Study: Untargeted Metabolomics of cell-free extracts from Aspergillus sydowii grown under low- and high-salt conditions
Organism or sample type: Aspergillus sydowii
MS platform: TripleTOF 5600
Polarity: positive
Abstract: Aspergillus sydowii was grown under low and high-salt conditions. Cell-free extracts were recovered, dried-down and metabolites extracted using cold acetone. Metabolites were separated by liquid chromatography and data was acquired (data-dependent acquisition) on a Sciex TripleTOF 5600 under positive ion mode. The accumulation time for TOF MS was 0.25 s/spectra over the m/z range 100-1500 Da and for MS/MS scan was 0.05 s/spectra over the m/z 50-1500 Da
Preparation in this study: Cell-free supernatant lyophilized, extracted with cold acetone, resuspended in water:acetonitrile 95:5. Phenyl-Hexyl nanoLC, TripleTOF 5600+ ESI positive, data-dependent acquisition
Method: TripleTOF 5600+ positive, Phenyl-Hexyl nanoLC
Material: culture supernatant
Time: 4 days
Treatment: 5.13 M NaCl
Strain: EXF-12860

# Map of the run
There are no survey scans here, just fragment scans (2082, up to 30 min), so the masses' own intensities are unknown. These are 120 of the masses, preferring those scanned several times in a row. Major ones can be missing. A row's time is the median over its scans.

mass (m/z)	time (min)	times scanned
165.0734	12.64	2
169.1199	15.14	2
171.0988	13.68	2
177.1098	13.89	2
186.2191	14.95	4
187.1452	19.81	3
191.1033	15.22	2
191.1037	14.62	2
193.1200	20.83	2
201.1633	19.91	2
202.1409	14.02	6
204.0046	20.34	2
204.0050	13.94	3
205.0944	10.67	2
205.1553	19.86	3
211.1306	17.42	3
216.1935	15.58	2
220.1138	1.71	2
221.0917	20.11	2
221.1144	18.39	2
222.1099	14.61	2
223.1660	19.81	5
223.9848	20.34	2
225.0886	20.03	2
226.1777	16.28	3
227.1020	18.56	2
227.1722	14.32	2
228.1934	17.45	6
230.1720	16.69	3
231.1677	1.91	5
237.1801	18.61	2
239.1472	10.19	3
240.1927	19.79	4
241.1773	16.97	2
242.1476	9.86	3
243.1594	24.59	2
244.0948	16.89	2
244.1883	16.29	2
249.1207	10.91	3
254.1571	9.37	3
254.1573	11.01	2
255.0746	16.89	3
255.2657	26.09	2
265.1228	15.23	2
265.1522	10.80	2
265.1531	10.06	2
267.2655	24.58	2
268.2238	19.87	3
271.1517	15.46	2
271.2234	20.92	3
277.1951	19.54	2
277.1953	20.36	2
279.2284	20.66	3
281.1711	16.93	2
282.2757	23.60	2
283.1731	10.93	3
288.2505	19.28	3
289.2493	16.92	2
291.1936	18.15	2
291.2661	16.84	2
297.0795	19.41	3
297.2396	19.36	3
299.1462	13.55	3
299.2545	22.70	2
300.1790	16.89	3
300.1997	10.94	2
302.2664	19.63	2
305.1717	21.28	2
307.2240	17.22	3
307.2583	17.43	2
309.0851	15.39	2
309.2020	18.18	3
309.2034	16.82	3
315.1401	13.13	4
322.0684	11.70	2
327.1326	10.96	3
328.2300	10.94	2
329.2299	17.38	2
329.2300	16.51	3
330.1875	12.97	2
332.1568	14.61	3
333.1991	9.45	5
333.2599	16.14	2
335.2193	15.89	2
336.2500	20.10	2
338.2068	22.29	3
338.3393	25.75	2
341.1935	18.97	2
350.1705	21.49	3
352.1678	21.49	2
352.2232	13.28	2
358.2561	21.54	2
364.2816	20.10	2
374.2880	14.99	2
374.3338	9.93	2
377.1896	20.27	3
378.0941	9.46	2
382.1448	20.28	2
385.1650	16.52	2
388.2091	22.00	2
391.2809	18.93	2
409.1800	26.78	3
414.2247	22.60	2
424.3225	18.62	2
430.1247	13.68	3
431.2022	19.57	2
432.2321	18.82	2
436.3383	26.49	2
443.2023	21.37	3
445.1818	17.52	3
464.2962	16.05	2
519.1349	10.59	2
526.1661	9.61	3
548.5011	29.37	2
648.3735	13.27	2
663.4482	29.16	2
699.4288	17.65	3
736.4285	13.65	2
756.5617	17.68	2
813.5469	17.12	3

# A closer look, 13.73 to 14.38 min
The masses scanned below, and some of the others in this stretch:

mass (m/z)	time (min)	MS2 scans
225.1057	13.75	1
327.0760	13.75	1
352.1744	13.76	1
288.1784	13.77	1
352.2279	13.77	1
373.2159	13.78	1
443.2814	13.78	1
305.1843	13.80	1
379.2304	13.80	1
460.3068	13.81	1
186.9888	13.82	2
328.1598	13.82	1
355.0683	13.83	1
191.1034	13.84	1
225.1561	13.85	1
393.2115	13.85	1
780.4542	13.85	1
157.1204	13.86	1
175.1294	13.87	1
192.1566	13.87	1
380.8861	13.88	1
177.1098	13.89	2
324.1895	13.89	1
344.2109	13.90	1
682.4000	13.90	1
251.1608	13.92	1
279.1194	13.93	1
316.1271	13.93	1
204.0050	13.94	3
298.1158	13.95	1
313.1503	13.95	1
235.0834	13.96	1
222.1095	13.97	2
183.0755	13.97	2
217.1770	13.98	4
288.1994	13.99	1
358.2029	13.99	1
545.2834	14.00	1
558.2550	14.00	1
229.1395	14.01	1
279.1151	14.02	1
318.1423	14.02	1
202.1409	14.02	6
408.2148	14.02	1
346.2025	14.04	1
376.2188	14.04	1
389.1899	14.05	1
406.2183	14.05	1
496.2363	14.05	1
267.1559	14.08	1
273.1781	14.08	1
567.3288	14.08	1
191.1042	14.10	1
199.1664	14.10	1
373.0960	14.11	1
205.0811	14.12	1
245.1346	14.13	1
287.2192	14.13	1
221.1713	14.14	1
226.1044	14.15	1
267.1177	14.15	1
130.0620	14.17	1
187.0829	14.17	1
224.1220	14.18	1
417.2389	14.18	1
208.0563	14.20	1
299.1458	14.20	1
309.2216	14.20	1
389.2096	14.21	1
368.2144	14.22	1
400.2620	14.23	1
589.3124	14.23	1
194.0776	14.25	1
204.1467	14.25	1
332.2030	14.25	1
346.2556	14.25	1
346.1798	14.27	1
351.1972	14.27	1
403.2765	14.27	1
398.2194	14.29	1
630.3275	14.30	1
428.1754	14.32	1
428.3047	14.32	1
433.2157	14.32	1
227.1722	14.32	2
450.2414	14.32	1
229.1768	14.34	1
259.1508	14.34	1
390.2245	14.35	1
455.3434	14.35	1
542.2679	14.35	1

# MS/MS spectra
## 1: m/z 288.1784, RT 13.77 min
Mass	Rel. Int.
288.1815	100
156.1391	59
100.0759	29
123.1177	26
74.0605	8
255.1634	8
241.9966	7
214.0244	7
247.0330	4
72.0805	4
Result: Likely formula C14H25NO5 ([M+H]+, ion C14H26NO5+). This scan alone may not settle the call.
Possible structures for C14H25NO5 [M+H]+ (probability):
7% COC(=O)CCC(=O)OC1CC(C)(C)N(O)C(C)(C)C1
5% CC1(C)CC(OC(=O)CCCC(=O)O)CC(C)(C)N1O (in silico)
4% CC(CC(=O)O)C(=O)OC1CC(C)(C)N(O)C(C)(C)C1
84% none of these
Fragment ions:
72.0805 C4H10N+
74.0605 C3H8NO+
100.0759 C5H10NO+
156.1391 C9H18NO+
288.1815 precursor

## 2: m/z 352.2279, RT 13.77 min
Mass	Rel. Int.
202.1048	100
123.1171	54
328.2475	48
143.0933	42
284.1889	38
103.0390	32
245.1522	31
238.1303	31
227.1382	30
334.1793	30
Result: Fragments with one fitting formula: 123.1171 C9H15+, 103.0390 C4H7O3+.

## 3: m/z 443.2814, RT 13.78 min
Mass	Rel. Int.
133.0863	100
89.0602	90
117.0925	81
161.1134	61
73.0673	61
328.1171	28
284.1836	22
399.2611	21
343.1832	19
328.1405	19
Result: Fragments with one fitting formula: 133.0863 C6H13O3+, 89.0602 C4H9O2+. Often a marker: 133.0863 (polyethylene glycol unit), 89.0602 (polyethylene glycol unit); isomers are possible.

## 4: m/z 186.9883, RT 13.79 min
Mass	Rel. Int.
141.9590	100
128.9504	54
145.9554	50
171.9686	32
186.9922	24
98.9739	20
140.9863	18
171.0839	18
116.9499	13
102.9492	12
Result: Reads as inorganic or metal-containing ion.

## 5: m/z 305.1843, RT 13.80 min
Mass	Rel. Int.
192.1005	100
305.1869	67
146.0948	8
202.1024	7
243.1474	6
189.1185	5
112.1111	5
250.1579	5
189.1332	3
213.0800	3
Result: Formula candidates: C17H25N2O3+, score 0.25. Fragments with one fitting formula: 112.1111 C7H14N+.

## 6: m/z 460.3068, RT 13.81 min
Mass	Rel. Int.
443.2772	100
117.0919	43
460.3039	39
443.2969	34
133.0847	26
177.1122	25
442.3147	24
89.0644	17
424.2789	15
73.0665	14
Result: Likely formula C20H42O10 ([M+NH4]+, ion C20H46NO10+).

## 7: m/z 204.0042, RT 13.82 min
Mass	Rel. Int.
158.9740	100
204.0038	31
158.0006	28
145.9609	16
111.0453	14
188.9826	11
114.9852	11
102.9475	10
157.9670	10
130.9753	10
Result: Reads as inorganic or metal-containing ion.

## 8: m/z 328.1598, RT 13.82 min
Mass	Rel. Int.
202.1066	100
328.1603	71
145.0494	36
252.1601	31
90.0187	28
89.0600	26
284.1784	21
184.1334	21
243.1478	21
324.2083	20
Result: Fragments with one fitting formula: 89.0600 C4H9O2+. Often a marker: 89.0600 (polyethylene glycol unit); isomers are possible.

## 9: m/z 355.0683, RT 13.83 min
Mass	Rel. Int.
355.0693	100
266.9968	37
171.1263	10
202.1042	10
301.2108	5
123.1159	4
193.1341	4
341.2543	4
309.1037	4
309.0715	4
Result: Reads as siloxane background ion. This scan alone may not settle the call.

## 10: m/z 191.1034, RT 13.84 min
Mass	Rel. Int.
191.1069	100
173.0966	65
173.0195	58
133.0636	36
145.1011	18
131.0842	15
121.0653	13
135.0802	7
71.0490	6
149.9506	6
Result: Likely formula C12H14O2 ([M+H]+, ion C12H15O2+).
Fragment ions:
71.0490 C4H7O+
121.0653 C8H9O+
133.0636 C9H9O+
135.0802 C9H11O+
145.1011 C11H13+
173.0966 C12H13O+
191.1069 precursor

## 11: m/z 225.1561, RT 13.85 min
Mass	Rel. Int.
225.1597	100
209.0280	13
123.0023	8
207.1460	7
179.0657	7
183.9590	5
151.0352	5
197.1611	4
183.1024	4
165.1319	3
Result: Mass differences fit H2O to 207.1460.

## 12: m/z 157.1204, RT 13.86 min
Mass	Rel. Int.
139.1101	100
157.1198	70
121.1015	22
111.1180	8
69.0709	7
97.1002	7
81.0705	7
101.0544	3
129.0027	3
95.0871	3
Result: Mass differences fit H2O to 139.1101. Fragments with one fitting formula: 97.1002 C7H13+, 81.0705 C6H9+.

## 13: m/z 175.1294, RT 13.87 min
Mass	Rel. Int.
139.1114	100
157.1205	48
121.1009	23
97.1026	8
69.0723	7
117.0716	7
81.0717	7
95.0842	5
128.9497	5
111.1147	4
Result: Mass differences fit H2O to 157.1205.

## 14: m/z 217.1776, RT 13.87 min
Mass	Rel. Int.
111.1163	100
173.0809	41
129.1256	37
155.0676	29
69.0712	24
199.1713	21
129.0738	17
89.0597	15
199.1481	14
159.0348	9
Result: Ion formula probably C12H25O3+. Another ion of the same compound would help confirm this.

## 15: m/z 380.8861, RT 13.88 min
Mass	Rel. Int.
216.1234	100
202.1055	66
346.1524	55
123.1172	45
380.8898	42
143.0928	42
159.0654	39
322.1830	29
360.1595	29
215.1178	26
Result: Fragments with one fitting formula: 123.1172 C9H15+.

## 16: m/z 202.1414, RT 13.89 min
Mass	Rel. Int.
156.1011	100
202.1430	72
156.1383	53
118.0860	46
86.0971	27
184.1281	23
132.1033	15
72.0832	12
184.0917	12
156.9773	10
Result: Likely formula C10H19NO3 ([M+H]+, ion C10H20NO3+). Likely class: Carboxylic acids and derivatives. This scan alone may not settle the call.
Fragment ions:
86.0971 C5H12N+
118.0860 C5H12NO2+
156.1011 C8H14NO2+
156.1383 C9H18NO+
202.1430 precursor

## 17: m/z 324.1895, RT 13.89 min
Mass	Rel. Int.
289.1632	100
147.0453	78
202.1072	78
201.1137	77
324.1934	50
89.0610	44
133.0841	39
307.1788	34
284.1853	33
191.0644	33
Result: Unassigned.

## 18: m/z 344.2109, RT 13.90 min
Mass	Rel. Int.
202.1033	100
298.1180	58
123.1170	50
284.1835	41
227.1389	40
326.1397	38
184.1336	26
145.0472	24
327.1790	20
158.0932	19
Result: Fragments with one fitting formula: 123.1170 C9H15+.

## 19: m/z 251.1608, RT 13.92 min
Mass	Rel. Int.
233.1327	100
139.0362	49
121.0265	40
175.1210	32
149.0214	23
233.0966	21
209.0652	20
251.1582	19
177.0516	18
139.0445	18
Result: Ion formula probably C15H23O3+. This scan alone may not settle the call. Much of the strong signal is not assigned to this ion.

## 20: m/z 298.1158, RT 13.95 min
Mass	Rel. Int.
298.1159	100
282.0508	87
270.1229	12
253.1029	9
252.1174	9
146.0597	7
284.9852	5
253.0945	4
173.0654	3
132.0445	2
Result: Ion formula probably C16H16N3O3+. This scan alone may not settle the call.

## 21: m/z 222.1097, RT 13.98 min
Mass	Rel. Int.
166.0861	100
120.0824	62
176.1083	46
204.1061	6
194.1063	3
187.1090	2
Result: Ion formula probably C12H16NO3+. This scan alone may not settle the call.

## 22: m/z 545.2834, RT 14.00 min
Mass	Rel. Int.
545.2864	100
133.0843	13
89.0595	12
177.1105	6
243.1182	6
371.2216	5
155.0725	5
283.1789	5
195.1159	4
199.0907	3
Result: Fragments with one fitting formula: 89.0595 C4H9O2+. Often a marker: 89.0595 (polyethylene glycol unit); isomers are possible.

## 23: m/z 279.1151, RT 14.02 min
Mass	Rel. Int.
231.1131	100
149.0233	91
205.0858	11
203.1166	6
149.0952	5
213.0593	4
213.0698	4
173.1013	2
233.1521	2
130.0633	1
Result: Likely formula C14H18N2O2S ([M+H]+, ion C14H19N2O2S+).

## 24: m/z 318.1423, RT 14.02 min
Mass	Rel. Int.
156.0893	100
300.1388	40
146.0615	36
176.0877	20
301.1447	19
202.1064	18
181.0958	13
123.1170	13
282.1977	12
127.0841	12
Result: Fragments with one fitting formula: 123.1170 C9H15+.

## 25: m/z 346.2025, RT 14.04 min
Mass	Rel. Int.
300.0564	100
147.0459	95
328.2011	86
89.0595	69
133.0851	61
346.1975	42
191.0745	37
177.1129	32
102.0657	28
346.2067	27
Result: Fragments with one fitting formula: 102.0657 C3H8N3O+, 89.0595 C4H9O2+. Often a marker: 89.0595 (polyethylene glycol unit); isomers are possible.

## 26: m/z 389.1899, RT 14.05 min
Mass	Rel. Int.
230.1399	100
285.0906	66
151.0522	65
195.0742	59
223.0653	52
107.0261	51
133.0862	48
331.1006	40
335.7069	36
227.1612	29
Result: Fragments with one fitting formula: 133.0862 C6H13O3+. Often a marker: 133.0862 (polyethylene glycol unit); isomers are possible.

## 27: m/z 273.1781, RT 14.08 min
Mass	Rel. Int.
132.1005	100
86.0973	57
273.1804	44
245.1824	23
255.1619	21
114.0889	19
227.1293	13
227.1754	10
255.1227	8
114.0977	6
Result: Ion formula probably C13H25N2O4+. This scan alone may not settle the call.

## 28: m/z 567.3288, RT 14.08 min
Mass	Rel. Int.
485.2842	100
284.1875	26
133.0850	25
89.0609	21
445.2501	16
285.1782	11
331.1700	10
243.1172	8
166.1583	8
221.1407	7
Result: Fragments with one fitting formula: 166.1583 C11H20N+.

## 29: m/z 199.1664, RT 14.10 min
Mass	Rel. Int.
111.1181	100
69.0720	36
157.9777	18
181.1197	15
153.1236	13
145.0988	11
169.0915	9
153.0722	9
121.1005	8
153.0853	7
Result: Ion formula probably C12H23O2+. This scan alone may not settle the call.

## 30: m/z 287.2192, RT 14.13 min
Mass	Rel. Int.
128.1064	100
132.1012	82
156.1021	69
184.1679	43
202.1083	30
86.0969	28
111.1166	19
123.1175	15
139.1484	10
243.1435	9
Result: Fragments with one fitting formula: 86.0969 C5H12N+. Often a marker: 86.0969 (leucine or isoleucine immonium); isomers are possible.

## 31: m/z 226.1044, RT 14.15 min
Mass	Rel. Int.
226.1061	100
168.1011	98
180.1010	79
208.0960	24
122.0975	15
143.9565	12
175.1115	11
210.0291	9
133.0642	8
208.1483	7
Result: Ion formula probably C11H16NO4+.
Fragment ions:
133.0642 C9H9O+
168.1011 C9H14NO2+
180.1010 C10H14NO2+
208.0960 C11H14NO3+
226.1061 precursor

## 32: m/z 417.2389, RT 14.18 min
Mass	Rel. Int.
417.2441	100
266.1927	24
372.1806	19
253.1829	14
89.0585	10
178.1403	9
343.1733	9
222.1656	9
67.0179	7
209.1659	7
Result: Fragments with one fitting formula: 89.0585 C4H9O2+. Often a marker: 89.0585 (polyethylene glycol unit); isomers are possible.

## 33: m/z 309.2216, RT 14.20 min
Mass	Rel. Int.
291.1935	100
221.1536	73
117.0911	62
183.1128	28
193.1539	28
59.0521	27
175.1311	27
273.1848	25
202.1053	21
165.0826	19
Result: Fragments with one fitting formula: 117.0911 C6H13O2+.

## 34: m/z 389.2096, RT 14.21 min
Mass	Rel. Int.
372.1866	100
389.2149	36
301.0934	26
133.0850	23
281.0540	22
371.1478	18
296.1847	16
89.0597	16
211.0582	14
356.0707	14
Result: Mass differences fit NH3 to 372.1866. Fragments with one fitting formula: 89.0597 C4H9O2+. Often a marker: 89.0597 (polyethylene glycol unit); isomers are possible.

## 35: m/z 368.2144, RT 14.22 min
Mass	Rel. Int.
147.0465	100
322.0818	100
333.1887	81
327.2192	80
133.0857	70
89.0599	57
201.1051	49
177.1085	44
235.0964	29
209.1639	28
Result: Fragments with one fitting formula: 89.0599 C4H9O2+. Often a marker: 89.0599 (polyethylene glycol unit); isomers are possible.

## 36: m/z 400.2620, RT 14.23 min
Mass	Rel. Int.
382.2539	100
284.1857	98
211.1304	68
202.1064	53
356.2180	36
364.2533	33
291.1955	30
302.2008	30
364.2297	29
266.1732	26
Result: Mass differences fit H2O to 382.2539.

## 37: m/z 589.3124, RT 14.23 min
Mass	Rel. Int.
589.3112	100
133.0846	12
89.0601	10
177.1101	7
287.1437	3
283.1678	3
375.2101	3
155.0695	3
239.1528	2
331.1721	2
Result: Fragments with one fitting formula: 89.0601 C4H9O2+. Often a marker: 89.0601 (polyethylene glycol unit); isomers are possible.

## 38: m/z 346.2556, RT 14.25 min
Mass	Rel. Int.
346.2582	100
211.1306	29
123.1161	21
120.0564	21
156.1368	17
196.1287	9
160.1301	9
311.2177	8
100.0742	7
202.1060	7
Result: Ion formula probably C18H36NO5+. This spectrum alone may not be enough to confirm it.

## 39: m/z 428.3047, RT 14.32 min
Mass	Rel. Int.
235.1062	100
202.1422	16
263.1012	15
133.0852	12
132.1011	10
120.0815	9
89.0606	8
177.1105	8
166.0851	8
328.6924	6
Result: Fragments with one fitting formula: 120.0815 C8H10N+, 89.0606 C4H9O2+.

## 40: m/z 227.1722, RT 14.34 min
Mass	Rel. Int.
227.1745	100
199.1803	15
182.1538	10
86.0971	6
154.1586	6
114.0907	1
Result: Likely formula C12H22N2O2 ([M+H]+, ion C12H23N2O2+).
Possible structures for C12H22N2O2 [M+H]+ (probability):
28% Cyclo(L-leucyl-leucyl), CC(C)CC1NC(=O)C(CC(C)C)NC1=O
14% Cyclo-(Leu-Ile), CCC(C)C1N=C(O)C(CC(C)C)N=C1O
7% cyclo(L-isoleucyl-isoleucyl), CCC(C)C1NC(=O)C(C(C)CC)NC1=O
51% none of these
Fragment ions:
86.0971 C5H12N+
114.0907 C6H12NO+
154.1586 C10H20N+
182.1538 C11H20NO+
199.1803 C11H23N2O+
227.1745 precursor

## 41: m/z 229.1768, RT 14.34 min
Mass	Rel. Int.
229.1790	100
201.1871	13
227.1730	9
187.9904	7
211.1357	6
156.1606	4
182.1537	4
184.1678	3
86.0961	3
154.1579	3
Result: Fragments with one fitting formula: 154.1579 C10H20N+.

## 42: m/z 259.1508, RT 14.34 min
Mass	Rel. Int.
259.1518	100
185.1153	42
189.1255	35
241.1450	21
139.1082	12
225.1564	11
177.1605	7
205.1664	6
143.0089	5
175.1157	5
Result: Not annotated.

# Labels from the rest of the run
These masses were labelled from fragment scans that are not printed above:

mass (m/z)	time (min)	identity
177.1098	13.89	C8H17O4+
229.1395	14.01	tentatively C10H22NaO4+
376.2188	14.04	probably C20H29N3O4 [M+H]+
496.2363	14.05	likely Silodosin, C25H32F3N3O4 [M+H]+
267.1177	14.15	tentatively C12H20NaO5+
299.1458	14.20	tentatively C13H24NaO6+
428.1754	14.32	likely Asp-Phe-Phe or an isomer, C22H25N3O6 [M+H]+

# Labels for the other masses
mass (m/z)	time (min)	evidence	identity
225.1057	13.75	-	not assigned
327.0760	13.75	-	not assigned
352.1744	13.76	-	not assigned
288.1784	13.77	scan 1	probably C14H25NO5 [M+H]+
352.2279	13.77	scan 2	not assigned
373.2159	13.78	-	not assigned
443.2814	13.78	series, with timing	probably [M+H]+ of the molecule that gives 460.3068 (C20H42O10)
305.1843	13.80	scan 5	not assigned
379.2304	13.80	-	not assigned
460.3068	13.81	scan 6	probably C20H42O10 [M+NH4]+
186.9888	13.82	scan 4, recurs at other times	probably an inorganic or metal-containing ion (perhaps background, or a peak's tail)
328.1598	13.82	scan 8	not assigned
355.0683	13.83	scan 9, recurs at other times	probably a siloxane background ion (perhaps background, or a peak's tail)
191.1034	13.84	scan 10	probably C12H14O2 [M+H]+
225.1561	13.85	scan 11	not assigned
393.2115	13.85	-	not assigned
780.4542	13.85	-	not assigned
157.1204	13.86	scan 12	not assigned
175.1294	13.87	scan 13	not assigned
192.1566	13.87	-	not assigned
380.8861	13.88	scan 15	not assigned
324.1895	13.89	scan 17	not assigned
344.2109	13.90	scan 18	not assigned
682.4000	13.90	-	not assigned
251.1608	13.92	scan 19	tentatively C15H23O3+ (the spectrum may be mixed)
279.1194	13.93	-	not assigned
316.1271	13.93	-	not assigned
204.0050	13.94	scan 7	probably an inorganic or metal-containing ion
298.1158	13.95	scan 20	tentatively C16H16N3O3+
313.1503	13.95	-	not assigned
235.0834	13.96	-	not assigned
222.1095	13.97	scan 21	tentatively C12H16NO3+
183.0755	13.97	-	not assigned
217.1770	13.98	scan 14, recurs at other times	tentatively C12H25O3+ (perhaps background, or a peak's tail)
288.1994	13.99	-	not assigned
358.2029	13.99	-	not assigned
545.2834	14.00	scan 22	not assigned
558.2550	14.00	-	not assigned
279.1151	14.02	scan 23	probably C14H18N2O2S [M+H]+
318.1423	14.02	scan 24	not assigned
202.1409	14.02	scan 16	probably C10H19NO3 [M+H]+
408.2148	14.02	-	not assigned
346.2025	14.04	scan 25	not assigned
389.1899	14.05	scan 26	not assigned
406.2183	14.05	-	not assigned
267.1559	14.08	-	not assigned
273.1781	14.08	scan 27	tentatively C13H25N2O4+
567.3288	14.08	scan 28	not assigned
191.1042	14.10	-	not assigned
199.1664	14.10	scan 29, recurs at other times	tentatively C12H23O2+ (perhaps background, or a peak's tail)
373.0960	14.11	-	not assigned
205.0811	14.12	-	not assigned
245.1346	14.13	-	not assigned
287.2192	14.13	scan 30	not assigned
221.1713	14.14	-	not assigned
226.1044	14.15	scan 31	tentatively C11H16NO4+
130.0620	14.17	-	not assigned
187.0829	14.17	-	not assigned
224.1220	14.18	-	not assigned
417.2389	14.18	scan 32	not assigned
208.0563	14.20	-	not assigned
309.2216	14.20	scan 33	not assigned
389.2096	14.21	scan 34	not assigned
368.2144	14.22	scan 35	not assigned
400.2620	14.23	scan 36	not assigned
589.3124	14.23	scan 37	not assigned
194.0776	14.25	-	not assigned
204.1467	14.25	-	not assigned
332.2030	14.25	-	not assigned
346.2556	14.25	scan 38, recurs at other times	tentatively C18H36NO5+ (perhaps background, or a peak's tail)
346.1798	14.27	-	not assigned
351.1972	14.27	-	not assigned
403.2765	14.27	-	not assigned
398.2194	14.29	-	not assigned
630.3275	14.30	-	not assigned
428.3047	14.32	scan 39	not assigned
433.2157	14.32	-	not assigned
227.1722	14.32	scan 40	probably C12H22N2O2 [M+H]+
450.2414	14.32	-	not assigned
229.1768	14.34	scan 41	not assigned
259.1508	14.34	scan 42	not assigned
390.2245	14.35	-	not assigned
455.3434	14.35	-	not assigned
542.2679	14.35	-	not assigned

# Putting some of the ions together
- At 13.81 min, 2 masses probably come from one molecule, C20H42O10: 460.3068 [M+NH4]+ and 443.2814 [M+H]+.